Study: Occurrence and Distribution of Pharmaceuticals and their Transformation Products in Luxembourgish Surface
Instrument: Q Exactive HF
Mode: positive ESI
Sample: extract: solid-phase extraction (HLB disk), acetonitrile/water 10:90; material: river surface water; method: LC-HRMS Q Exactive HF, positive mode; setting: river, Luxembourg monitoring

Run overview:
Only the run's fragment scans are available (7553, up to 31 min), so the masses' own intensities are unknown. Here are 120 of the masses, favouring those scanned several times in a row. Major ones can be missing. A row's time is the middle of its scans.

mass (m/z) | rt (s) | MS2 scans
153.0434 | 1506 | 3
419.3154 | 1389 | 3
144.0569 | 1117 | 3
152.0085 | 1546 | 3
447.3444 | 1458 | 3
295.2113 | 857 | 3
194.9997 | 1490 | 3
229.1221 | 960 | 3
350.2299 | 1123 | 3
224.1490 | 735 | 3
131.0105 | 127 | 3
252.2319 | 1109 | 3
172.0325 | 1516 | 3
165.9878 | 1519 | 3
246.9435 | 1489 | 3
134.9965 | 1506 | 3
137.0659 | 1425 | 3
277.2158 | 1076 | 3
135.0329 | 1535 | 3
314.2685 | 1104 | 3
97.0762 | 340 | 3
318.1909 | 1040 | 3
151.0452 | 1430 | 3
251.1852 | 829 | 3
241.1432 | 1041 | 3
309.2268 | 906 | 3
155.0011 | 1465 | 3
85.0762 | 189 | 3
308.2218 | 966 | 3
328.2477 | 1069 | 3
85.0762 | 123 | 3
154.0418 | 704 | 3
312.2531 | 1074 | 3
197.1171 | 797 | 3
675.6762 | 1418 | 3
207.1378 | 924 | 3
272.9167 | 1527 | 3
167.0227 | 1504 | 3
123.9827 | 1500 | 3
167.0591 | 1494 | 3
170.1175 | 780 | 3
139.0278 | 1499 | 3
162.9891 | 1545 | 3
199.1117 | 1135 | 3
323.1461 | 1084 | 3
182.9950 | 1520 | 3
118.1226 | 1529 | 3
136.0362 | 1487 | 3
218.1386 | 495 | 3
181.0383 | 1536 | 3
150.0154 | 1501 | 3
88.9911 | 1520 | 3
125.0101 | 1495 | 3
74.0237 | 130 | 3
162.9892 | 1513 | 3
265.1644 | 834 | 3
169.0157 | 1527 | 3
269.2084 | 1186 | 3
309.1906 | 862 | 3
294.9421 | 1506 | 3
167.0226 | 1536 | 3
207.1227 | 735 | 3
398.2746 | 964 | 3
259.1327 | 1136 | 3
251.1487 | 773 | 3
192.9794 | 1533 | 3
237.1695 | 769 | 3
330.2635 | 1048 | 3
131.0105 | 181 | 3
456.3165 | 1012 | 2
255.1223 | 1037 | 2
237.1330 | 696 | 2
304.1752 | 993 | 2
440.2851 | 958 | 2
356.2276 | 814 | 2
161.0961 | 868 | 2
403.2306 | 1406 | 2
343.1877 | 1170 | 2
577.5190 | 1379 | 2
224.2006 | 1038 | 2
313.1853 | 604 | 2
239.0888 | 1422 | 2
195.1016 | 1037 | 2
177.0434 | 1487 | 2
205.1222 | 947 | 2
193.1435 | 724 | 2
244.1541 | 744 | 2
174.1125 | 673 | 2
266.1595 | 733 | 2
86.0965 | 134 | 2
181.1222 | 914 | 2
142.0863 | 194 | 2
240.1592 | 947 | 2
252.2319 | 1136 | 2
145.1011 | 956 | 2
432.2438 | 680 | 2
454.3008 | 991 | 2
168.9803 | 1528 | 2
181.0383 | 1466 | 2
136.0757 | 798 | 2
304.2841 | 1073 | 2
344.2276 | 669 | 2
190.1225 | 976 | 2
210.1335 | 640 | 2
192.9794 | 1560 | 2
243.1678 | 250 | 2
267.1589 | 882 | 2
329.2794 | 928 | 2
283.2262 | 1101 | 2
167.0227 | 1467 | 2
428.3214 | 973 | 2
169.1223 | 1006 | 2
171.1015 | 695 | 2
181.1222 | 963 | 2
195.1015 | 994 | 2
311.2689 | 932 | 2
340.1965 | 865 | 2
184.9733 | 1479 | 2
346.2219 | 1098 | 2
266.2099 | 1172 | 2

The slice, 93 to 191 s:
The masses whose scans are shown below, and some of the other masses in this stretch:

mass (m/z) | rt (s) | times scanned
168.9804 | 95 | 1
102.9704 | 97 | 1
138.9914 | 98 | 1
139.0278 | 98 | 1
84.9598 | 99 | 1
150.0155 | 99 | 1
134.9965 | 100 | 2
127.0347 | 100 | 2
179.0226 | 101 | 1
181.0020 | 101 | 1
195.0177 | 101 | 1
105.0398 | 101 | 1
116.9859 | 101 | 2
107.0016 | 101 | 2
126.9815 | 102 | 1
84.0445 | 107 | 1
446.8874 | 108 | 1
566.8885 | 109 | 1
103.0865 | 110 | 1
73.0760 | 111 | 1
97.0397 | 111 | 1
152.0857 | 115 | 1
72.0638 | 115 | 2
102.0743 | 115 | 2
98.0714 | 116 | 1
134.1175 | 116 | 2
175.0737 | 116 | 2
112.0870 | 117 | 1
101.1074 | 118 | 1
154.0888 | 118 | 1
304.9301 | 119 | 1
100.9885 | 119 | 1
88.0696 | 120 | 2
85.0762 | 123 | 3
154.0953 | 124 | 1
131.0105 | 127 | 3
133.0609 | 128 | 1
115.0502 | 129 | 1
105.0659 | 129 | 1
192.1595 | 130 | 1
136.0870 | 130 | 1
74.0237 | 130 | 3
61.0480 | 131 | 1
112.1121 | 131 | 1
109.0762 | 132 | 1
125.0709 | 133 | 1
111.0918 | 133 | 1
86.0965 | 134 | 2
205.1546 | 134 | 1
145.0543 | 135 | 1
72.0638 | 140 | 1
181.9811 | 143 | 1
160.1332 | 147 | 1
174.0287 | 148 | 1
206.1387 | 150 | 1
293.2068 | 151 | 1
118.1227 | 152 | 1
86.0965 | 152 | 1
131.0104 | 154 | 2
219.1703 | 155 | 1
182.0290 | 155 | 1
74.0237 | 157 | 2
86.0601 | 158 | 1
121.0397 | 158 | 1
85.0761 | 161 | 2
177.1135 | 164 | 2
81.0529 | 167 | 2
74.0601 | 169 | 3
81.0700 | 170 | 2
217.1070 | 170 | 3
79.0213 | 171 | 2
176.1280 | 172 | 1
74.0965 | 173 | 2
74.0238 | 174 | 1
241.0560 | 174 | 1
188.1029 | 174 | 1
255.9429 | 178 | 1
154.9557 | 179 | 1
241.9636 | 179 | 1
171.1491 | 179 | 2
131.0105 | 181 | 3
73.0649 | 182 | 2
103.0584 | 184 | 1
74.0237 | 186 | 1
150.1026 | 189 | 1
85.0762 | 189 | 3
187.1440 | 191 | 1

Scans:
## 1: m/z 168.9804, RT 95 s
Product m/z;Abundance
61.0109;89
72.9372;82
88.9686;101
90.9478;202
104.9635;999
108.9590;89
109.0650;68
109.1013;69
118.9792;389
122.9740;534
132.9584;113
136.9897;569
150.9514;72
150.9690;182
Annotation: Ion formula probably C3H5O6S+.
Fragment ions: 88.9686 C2HO2S+ (CH4O4 lost) | 104.9635 C2HO3S+ (CH2O2 + H2O lost) | 108.9590 CHO4S+ (C2H4O2 lost) | 122.9740 C2H3O4S+ (CH2O2 lost) | 132.9584 C3HO4S+ (2 H2O lost) | 150.9690 C3H3O5S+ (H2O lost)

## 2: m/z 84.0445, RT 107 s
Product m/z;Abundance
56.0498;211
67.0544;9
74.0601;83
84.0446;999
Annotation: C4H6NO+; most likely C4H5NO as [M+H]+. No structure assigned.
Fragment ions: 56.0498 C3H6N+ (CO lost) | 84.0446 C4H6NO+ (precursor)

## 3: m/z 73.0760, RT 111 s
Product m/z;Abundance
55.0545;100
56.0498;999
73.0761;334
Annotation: C3H9N2+; most likely C3H8N2 as [M+H]+. No structure assigned.
Fragment ions: 56.0498 C3H6N+ (NH3 lost) | 73.0761 C3H9N2+ (precursor)

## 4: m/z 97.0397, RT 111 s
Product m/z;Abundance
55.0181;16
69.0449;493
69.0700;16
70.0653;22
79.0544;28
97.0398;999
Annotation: C4H5N2O+; most likely C4H4N2O as [M+H]+. No structure assigned.
Fragment ions: 69.0449 C3H5N2+ (CO lost) | 97.0398 C4H5N2O+ (precursor)
Structure candidates for C4H4N2O [M+H]+, most likely first: 1H-imidazole-5-carbaldehyde, O=Cc1cnc[nH]1, p=0.14 | none of these, p=0.86

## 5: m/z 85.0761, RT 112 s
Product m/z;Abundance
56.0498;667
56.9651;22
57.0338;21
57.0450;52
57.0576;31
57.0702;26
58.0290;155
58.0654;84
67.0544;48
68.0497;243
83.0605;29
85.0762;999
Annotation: C4H9N2+; most likely C4H8N2 as [M+H]+. No structure assigned.
Fragment ions: 56.0498 C3H6N+ (CH3N lost) | 57.0450 C2H5N2+ (C2H4 lost) | 58.0654 C3H8N+ (HCN lost) | 68.0497 C4H6N+ (NH3 lost) | 85.0762 C4H9N2+ (precursor)

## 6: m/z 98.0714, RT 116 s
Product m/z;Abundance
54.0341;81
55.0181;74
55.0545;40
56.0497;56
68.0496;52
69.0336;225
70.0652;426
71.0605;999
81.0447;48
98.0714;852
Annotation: C4H8N3+; most likely C4H7N3 as [M+H]+. No structure assigned.
Fragment ions: 54.0341 C3H4N+ (CH4N2 lost) | 56.0497 C3H6N+ (CH2N2 lost) | 71.0605 C3H7N2+ (HCN lost) | 81.0447 C4H5N2+ (NH3 lost) | 98.0714 C4H8N3+ (precursor)

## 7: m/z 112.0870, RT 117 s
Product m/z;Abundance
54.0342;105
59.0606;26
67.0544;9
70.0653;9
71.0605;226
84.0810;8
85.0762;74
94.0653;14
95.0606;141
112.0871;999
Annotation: The ion is C5H10N3+.
Fragment ions: 54.0342 C3H4N+ (C2H6N2 lost) | 59.0606 C2H7N2+ (C3H3N lost) | 71.0605 C3H7N2+ (C2H3N lost) | 85.0762 C4H9N2+ (HCN lost) | 95.0606 C5H7N2+ (NH3 lost) | 112.0871 C5H10N3+ (precursor)

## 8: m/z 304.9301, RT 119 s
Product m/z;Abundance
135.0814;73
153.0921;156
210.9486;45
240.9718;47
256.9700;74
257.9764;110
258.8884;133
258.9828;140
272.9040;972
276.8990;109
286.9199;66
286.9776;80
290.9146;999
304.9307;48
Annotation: C8H9Cl3O4P+; most likely C8H8Cl3O4P as [M+H]+. No structure assigned.
Fragment ions: 258.8884 C6H3Cl3O3P+ (C2H6O lost) | 272.9040 C7H5Cl3O3P+ (CH4O lost) | 276.8990 C6H5Cl3O4P+ (C2H4 lost) | 286.9199 C8H7Cl3O3P+ (H2O lost) | 290.9146 C7H7Cl3O4P+ (CH2 lost) | 304.9307 C8H9Cl3O4P+ (precursor)
Structure candidates for C8H8Cl3O4P [M+H]+, most likely first: dimethyl (2,4,5-trichlorophenyl) phosphate, COP(=O)(OC)Oc1cc(Cl)c(Cl)cc1Cl, p=0.12 | none of these, p=0.88

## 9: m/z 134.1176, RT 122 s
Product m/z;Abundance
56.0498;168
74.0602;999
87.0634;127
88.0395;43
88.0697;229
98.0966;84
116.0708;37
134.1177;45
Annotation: C6H16NO2+; most likely C6H15NO2 as [M+H]+. No structure assigned.
Fragment ions: 56.0498 C3H6N+ | 74.0602 C3H8NO+ (C3H8O lost) | 98.0966 C6H12N+ (2 H2O lost) | 134.1177 C6H16NO2+ (precursor)
Structure candidates for C6H15NO2 [M+H]+, most likely first: CC(C)NC(C)C(O)O (in silico), p=0.10 | Diisopropanolamine, CC(O)CNCC(C)O, p=0.09 | 4-(2-hydroxyethylamino)butan-2-ol, CC(O)CCNCCO, p=0.03 | none of these, p=0.78

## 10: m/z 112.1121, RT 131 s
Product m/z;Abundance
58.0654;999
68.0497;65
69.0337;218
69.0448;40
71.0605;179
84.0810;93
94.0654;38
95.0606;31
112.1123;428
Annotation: The ion is C7H14N+.
Fragment ions: 58.0654 C3H8N+ (C4H6 lost) | 68.0497 C4H6N+ (C3H8 lost) | 84.0810 C5H10N+ (C2H4 lost) | 112.1123 C7H14N+ (precursor)
Structure candidates for C7H14N [M]+, most likely first: 1,1-dimethyl-3,6-dihydro-2H-pyridin-1-ium, C[N+]1(C)CC=CCC1, p=0.41 | C=CC1CC[N+]1(C)C (in silico), p=0.03 | none of these, p=0.56

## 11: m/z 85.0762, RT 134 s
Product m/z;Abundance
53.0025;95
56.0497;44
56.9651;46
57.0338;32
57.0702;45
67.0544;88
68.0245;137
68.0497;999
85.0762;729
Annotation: C4H9N2+; most likely C4H8N2 as [M+H]+. No structure assigned.
Fragment ions: 56.0497 C3H6N+ (CH3N lost) | 68.0497 C4H6N+ (NH3 lost) | 85.0762 C4H9N2+ (precursor)

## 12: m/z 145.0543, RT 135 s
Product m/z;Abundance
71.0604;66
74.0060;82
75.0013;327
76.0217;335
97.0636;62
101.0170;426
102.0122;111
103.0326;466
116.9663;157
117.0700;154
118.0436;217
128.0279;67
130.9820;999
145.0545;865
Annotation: C4H9N4S+; most likely C4H8N4S as [M+H]+. No structure assigned.
Fragment ions: 71.0604 C3H7N2+ (CH2N2S lost) | 74.0060 C2H4NS+ (C2H5N3 lost) | 76.0217 C2H6NS+ (C2H3N3 lost) | 101.0170 C3H5N2S+ (CH4N2 lost) | 103.0326 C3H7N2S+ (CH2N2 lost) | 118.0436 C3H8N3S+ (HCN lost) | 128.0279 C4H6N3S+ (NH3 lost) | 145.0545 C4H9N4S+ (precursor)
Structure candidates for C4H8N4S [M+H]+, most likely first: 3-N,3-N-dimethyl-1,2,4-thiadiazole-3,5-diamine, CN(C)c1nsc(N)n1, p=0.14 | (5-methyl-3,4-dihydro-1,3,4-thiadiazin-2-ylidene)hydrazine, CC1=CSC(=NN)NN1, p=0.04 | 4-amino-3-ethyl-1H-1,2,4-triazole-5-thione, CCc1n[nH]c(=S)n1N, p=0.03 | none of these, p=0.79

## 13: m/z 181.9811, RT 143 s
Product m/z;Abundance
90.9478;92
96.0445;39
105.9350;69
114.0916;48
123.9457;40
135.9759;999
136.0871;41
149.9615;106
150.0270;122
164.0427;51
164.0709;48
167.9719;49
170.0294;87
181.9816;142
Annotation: C4H9BrNO2+; most likely C4H8BrNO2 as [M+H]+. No structure assigned.
Fragment ions: 135.9759 C3H7BrN+ (CH2O2 lost) | 181.9816 C4H9BrNO2+ (precursor)

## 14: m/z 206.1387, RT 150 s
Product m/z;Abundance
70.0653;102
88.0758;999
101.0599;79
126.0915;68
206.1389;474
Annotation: The ion is C9H20NO4+.
Fragment ions: 70.0653 C4H8N+ (C5H12O4 lost) | 88.0758 C4H10NO+ (C5H10O3 lost) | 101.0599 C5H9O2+ (C4H11NO2 lost) | 126.0915 C7H12NO+ | 206.1389 C9H20NO4+ (precursor)

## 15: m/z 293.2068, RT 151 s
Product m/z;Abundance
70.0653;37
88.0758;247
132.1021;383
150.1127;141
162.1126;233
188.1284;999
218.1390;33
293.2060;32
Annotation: Formula only (level 4): C13H28N2O5, [M+H]+.
Fragment ions: 88.0758 C4H10NO+ | 132.1021 C6H14NO2+ (C7H15NO3 lost) | 150.1127 C6H16NO3+ (C7H13NO2 lost) | 162.1126 C7H16NO3+ (C6H13NO2 lost) | 188.1284 C9H18NO3+ (C4H11NO2 lost) | 293.2060 C13H29N2O5+ (precursor)

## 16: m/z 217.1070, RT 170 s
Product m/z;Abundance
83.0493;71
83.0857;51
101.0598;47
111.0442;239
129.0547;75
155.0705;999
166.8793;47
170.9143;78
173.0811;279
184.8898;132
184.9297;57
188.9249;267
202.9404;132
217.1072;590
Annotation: C10H17O5+; most likely C10H16O5 as [M+H]+. No structure assigned.
Fragment ions: 83.0493 C5H7O+ (C5H10O4 lost) | 83.0857 C6H11+ (C4H6O5 lost) | 101.0598 C5H9O2+ (C5H8O3 lost) | 111.0442 C6H7O2+ (C4H10O3 lost) | 129.0547 C6H9O3+ (C4H8O2 lost) | 155.0705 C8H11O3+ (C2H6O2 lost) | 173.0811 C8H13O4+ (C2H4O lost) | 217.1072 C10H17O5+ (precursor)
Structure candidates, most likely first: Lactone G (AA-DEG), O=C1CCCCC(=O)OCCOCCO1 as [M+H]+, p=0.21 | bis(2-hydroxyethyl) hexanedioate, O=C(CCCCC(=O)OCCO)OCCO as [M+H-H2O]+, p=0.06 | none of these, p=0.73

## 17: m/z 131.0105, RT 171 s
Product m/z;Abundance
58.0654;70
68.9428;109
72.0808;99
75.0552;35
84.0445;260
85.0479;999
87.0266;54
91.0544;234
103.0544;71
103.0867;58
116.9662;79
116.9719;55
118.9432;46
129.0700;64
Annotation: No confident match or formula.

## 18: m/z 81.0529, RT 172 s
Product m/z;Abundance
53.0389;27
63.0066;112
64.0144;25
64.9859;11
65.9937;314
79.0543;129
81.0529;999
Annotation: Ion formula probably C5H6N+. The selected precursor is its M+1 isotope peak.

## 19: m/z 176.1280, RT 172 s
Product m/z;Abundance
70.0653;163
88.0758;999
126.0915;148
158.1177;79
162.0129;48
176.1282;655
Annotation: C8H18NO3+; most likely C8H17NO3 as [M+H]+. No structure assigned.
Fragment ions: 70.0653 C4H8N+ (C4H10O3 lost) | 88.0758 C4H10NO+ (C4H8O2 lost) | 126.0915 C7H12NO+ | 158.1177 C8H16NO2+ (H2O lost) | 176.1282 C8H18NO3+ (precursor)
Structure candidates for C8H17NO3 [M+H]+, most likely first: methyl 3-(2-hydroxypropylamino)-2-methylpropanoate, COC(=O)C(C)CNCC(C)O, p=0.11 | none of these, p=0.89

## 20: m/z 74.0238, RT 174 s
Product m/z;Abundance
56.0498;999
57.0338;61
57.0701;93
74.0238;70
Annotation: The ion is C2H4NO2+. May be an in-source fragment.

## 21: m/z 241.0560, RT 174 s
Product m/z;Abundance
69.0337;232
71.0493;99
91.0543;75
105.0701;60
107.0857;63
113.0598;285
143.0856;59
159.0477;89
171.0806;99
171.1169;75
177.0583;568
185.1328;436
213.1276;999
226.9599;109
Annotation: Reads as calcium adduct ion (CaC10H17O2S+).

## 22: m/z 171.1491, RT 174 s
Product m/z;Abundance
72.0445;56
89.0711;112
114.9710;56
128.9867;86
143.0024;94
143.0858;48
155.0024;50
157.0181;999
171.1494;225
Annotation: Ion formula probably C9H19N2O+. Some main peaks are unassigned, so the spectrum may be mixed.

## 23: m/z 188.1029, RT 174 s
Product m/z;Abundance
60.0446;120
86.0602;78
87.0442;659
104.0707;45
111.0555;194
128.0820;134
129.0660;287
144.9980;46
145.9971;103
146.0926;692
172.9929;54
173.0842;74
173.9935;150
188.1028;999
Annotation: C7H14N3O3+; most likely C7H13N3O3 as [M+H]+. No structure assigned.
Fragment ions: 60.0446 C2H6NO+ (C5H8N2O2 lost) | 86.0602 C4H8NO+ (C3H6N2O2 lost) | 87.0442 C4H7O2+ (C3H7N3O lost) | 104.0707 C4H10NO2+ (C3H4N2O lost) | 111.0555 C5H7N2O+ (C2H7NO2 lost) | 128.0820 C5H10N3O+ (C2H4O2 lost) | 129.0660 C5H9N2O2+ (C2H5NO lost) | 146.0926 C5H12N3O2+ (C2H2O lost) | 188.1028 C7H14N3O3+ (precursor)
Structure candidates for C7H13N3O3 [M+H]+, most likely first: CC(=O)NC(=N)NCCCC(=O)O (in silico), p=0.07 | CC(=O)OC(=O)CCCN=C(N)N (in silico), p=0.04 | none of these, p=0.89

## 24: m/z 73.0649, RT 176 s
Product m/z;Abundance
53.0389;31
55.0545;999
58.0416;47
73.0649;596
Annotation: C4H9O+; most likely C4H8O as [M+H]+. No structure assigned.
Fragment ions: 55.0545 C4H7+ (H2O lost) | 73.0649 C4H9O+ (precursor)
Structure candidates for C4H8O [M+H]+, most likely first: Butanone, CCC(C)=O, p=0.47 | 2-methylpropanal, CC(C)C=O, p=0.11 | none of these, p=0.42

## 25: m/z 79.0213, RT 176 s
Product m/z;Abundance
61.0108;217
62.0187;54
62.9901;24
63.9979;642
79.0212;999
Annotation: [M+H]+ of C2H6OS: Dimethyl sulfoxide, C[S+](C)[O-].
Fragment ions: 61.0108 C2H5S+ (H2O lost) | 79.0212 C2H7OS+ (precursor)
Structure candidates for C2H6OS [M+H]+, most likely first: Dimethyl sulfoxide, C[S+](C)[O-], p=0.90 | none of these, p=0.10

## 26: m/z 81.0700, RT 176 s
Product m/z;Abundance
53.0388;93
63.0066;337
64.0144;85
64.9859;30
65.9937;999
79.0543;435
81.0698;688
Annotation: The ion is C6H9+. May be an in-source fragment.

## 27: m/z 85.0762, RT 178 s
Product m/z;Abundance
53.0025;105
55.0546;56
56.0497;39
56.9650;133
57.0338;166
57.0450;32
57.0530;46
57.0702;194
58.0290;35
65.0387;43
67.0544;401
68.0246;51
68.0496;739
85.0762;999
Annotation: C4H9N2+; most likely C4H8N2 as [M+H]+. No structure assigned.

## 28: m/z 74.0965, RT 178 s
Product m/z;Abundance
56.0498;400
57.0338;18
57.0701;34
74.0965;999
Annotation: Ion formula probably C4H12N+.

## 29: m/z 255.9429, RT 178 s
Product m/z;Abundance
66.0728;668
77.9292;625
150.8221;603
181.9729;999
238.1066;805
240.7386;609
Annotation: Reads as inorganic or metal-containing ion.

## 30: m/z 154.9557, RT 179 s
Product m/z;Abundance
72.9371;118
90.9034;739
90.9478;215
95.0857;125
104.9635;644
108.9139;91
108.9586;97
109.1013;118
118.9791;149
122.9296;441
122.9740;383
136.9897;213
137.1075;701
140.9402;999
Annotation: Reads as iron adduct ion (FeC2H8O2Cl+).

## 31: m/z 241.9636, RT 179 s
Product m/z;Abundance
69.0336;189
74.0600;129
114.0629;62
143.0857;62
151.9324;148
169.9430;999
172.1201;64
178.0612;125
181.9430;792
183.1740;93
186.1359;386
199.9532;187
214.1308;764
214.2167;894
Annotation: Precursor loses C2H2O to 199.9532, C2H4O2 to 181.9430.

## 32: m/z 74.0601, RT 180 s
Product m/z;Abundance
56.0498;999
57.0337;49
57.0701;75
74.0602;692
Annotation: C3H8NO+; most likely C3H7NO as [M+H]+. No structure assigned.
Fragment ions: 56.0498 C3H6N+ (H2O lost) | 57.0337 C3H5O+ (NH3 lost) | 74.0602 C3H8NO+ (precursor)
Structure candidates for C3H7NO [M+H]+, most likely first: Aminoacetone, CC(=O)CN, p=0.28 | none of these, p=0.72

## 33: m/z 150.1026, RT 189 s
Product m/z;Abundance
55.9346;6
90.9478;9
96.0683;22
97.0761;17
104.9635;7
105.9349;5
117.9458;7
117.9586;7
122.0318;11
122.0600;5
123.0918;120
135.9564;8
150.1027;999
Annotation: The ion is C8H12N3+.
Fragment ions: 97.0761 C5H9N2+ (C3H3N lost) | 123.0918 C7H11N2+ (HCN lost) | 150.1027 C8H12N3+ (precursor)

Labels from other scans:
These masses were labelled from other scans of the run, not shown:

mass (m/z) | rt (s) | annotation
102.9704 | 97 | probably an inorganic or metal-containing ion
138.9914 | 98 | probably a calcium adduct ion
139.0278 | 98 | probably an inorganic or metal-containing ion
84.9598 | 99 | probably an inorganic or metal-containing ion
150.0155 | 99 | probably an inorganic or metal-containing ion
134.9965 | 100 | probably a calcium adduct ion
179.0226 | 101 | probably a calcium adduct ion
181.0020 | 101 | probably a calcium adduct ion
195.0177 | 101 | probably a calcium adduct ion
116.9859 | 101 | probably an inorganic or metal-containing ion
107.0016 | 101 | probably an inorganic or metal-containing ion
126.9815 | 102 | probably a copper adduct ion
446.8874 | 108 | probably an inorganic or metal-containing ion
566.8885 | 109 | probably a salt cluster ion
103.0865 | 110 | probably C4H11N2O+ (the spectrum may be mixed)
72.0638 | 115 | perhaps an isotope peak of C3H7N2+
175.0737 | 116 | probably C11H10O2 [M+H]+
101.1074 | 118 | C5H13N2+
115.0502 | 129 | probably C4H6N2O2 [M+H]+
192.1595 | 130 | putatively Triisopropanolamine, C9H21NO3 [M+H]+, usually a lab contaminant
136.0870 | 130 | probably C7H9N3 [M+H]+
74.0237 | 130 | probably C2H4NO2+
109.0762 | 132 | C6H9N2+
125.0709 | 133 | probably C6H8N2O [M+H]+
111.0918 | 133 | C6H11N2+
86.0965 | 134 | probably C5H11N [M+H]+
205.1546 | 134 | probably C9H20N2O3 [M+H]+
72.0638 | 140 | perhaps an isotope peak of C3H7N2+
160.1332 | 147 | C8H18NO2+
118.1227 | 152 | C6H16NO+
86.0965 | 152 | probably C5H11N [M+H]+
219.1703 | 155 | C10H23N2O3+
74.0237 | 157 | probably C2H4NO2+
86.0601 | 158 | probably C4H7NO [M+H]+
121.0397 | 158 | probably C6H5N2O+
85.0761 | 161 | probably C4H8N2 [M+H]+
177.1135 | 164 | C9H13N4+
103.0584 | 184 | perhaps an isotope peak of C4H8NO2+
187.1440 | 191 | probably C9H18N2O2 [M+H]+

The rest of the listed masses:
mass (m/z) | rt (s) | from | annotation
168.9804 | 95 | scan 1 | tentatively C3H5O6S+
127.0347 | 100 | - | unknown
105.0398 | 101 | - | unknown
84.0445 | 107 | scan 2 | probably C4H5NO [M+H]+
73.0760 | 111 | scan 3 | probably C3H8N2 [M+H]+
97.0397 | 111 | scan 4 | probably C4H4N2O [M+H]+
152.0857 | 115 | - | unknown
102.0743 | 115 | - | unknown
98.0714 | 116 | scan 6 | probably C4H7N3 [M+H]+
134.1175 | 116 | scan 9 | probably C6H15NO2 [M+H]+
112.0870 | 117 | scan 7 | C5H10N3+
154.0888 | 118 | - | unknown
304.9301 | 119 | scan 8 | probably C8H8Cl3O4P [M+H]+
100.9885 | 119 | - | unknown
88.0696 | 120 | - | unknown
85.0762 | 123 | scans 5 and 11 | probably C4H8N2 [M+H]+
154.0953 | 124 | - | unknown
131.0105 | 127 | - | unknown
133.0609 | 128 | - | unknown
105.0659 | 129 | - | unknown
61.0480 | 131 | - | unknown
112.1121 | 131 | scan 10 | C7H14N+
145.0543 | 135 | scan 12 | probably C4H8N4S [M+H]+
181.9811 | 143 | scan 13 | probably C4H8BrNO2 [M+H]+
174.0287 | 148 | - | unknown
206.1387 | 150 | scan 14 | C9H20NO4+
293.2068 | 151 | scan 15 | probably C13H28N2O5 [M+H]+
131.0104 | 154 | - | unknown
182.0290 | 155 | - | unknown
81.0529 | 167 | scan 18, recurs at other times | perhaps an isotope peak of C5H6N+ (perhaps background, or a peak's tail)
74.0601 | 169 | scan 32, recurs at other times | probably C3H7NO [M+H]+ (perhaps background, or a peak's tail)
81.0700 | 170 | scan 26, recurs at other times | probably C6H9+ (perhaps background, or a peak's tail)
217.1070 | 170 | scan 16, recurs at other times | probably C10H16O5 [M+H]+ (perhaps background, or a peak's tail)
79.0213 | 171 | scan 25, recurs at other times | Dimethyl sulfoxide, C2H6OS [M+H]+, usually a lab contaminant (perhaps background, or a peak's tail)
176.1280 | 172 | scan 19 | probably C8H17NO3 [M+H]+
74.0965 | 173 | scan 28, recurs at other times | tentatively C4H12N+ (perhaps background, or a peak's tail)
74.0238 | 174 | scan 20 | probably C2H4NO2+
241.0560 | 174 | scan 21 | probably a calcium adduct ion
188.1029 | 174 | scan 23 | probably C7H13N3O3 [M+H]+
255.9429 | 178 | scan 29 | probably an inorganic or metal-containing ion
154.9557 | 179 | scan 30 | probably an iron adduct ion
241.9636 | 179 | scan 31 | unknown
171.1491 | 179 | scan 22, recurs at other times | tentatively C9H19N2O+ (the spectrum may be mixed) (perhaps background, or a peak's tail)
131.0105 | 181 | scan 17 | unknown
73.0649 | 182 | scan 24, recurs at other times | probably C4H8O [M+H]+ (perhaps background, or a peak's tail)
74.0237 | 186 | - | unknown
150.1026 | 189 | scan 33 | C8H12N3+
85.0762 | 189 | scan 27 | probably C4H8N2 [M+H]+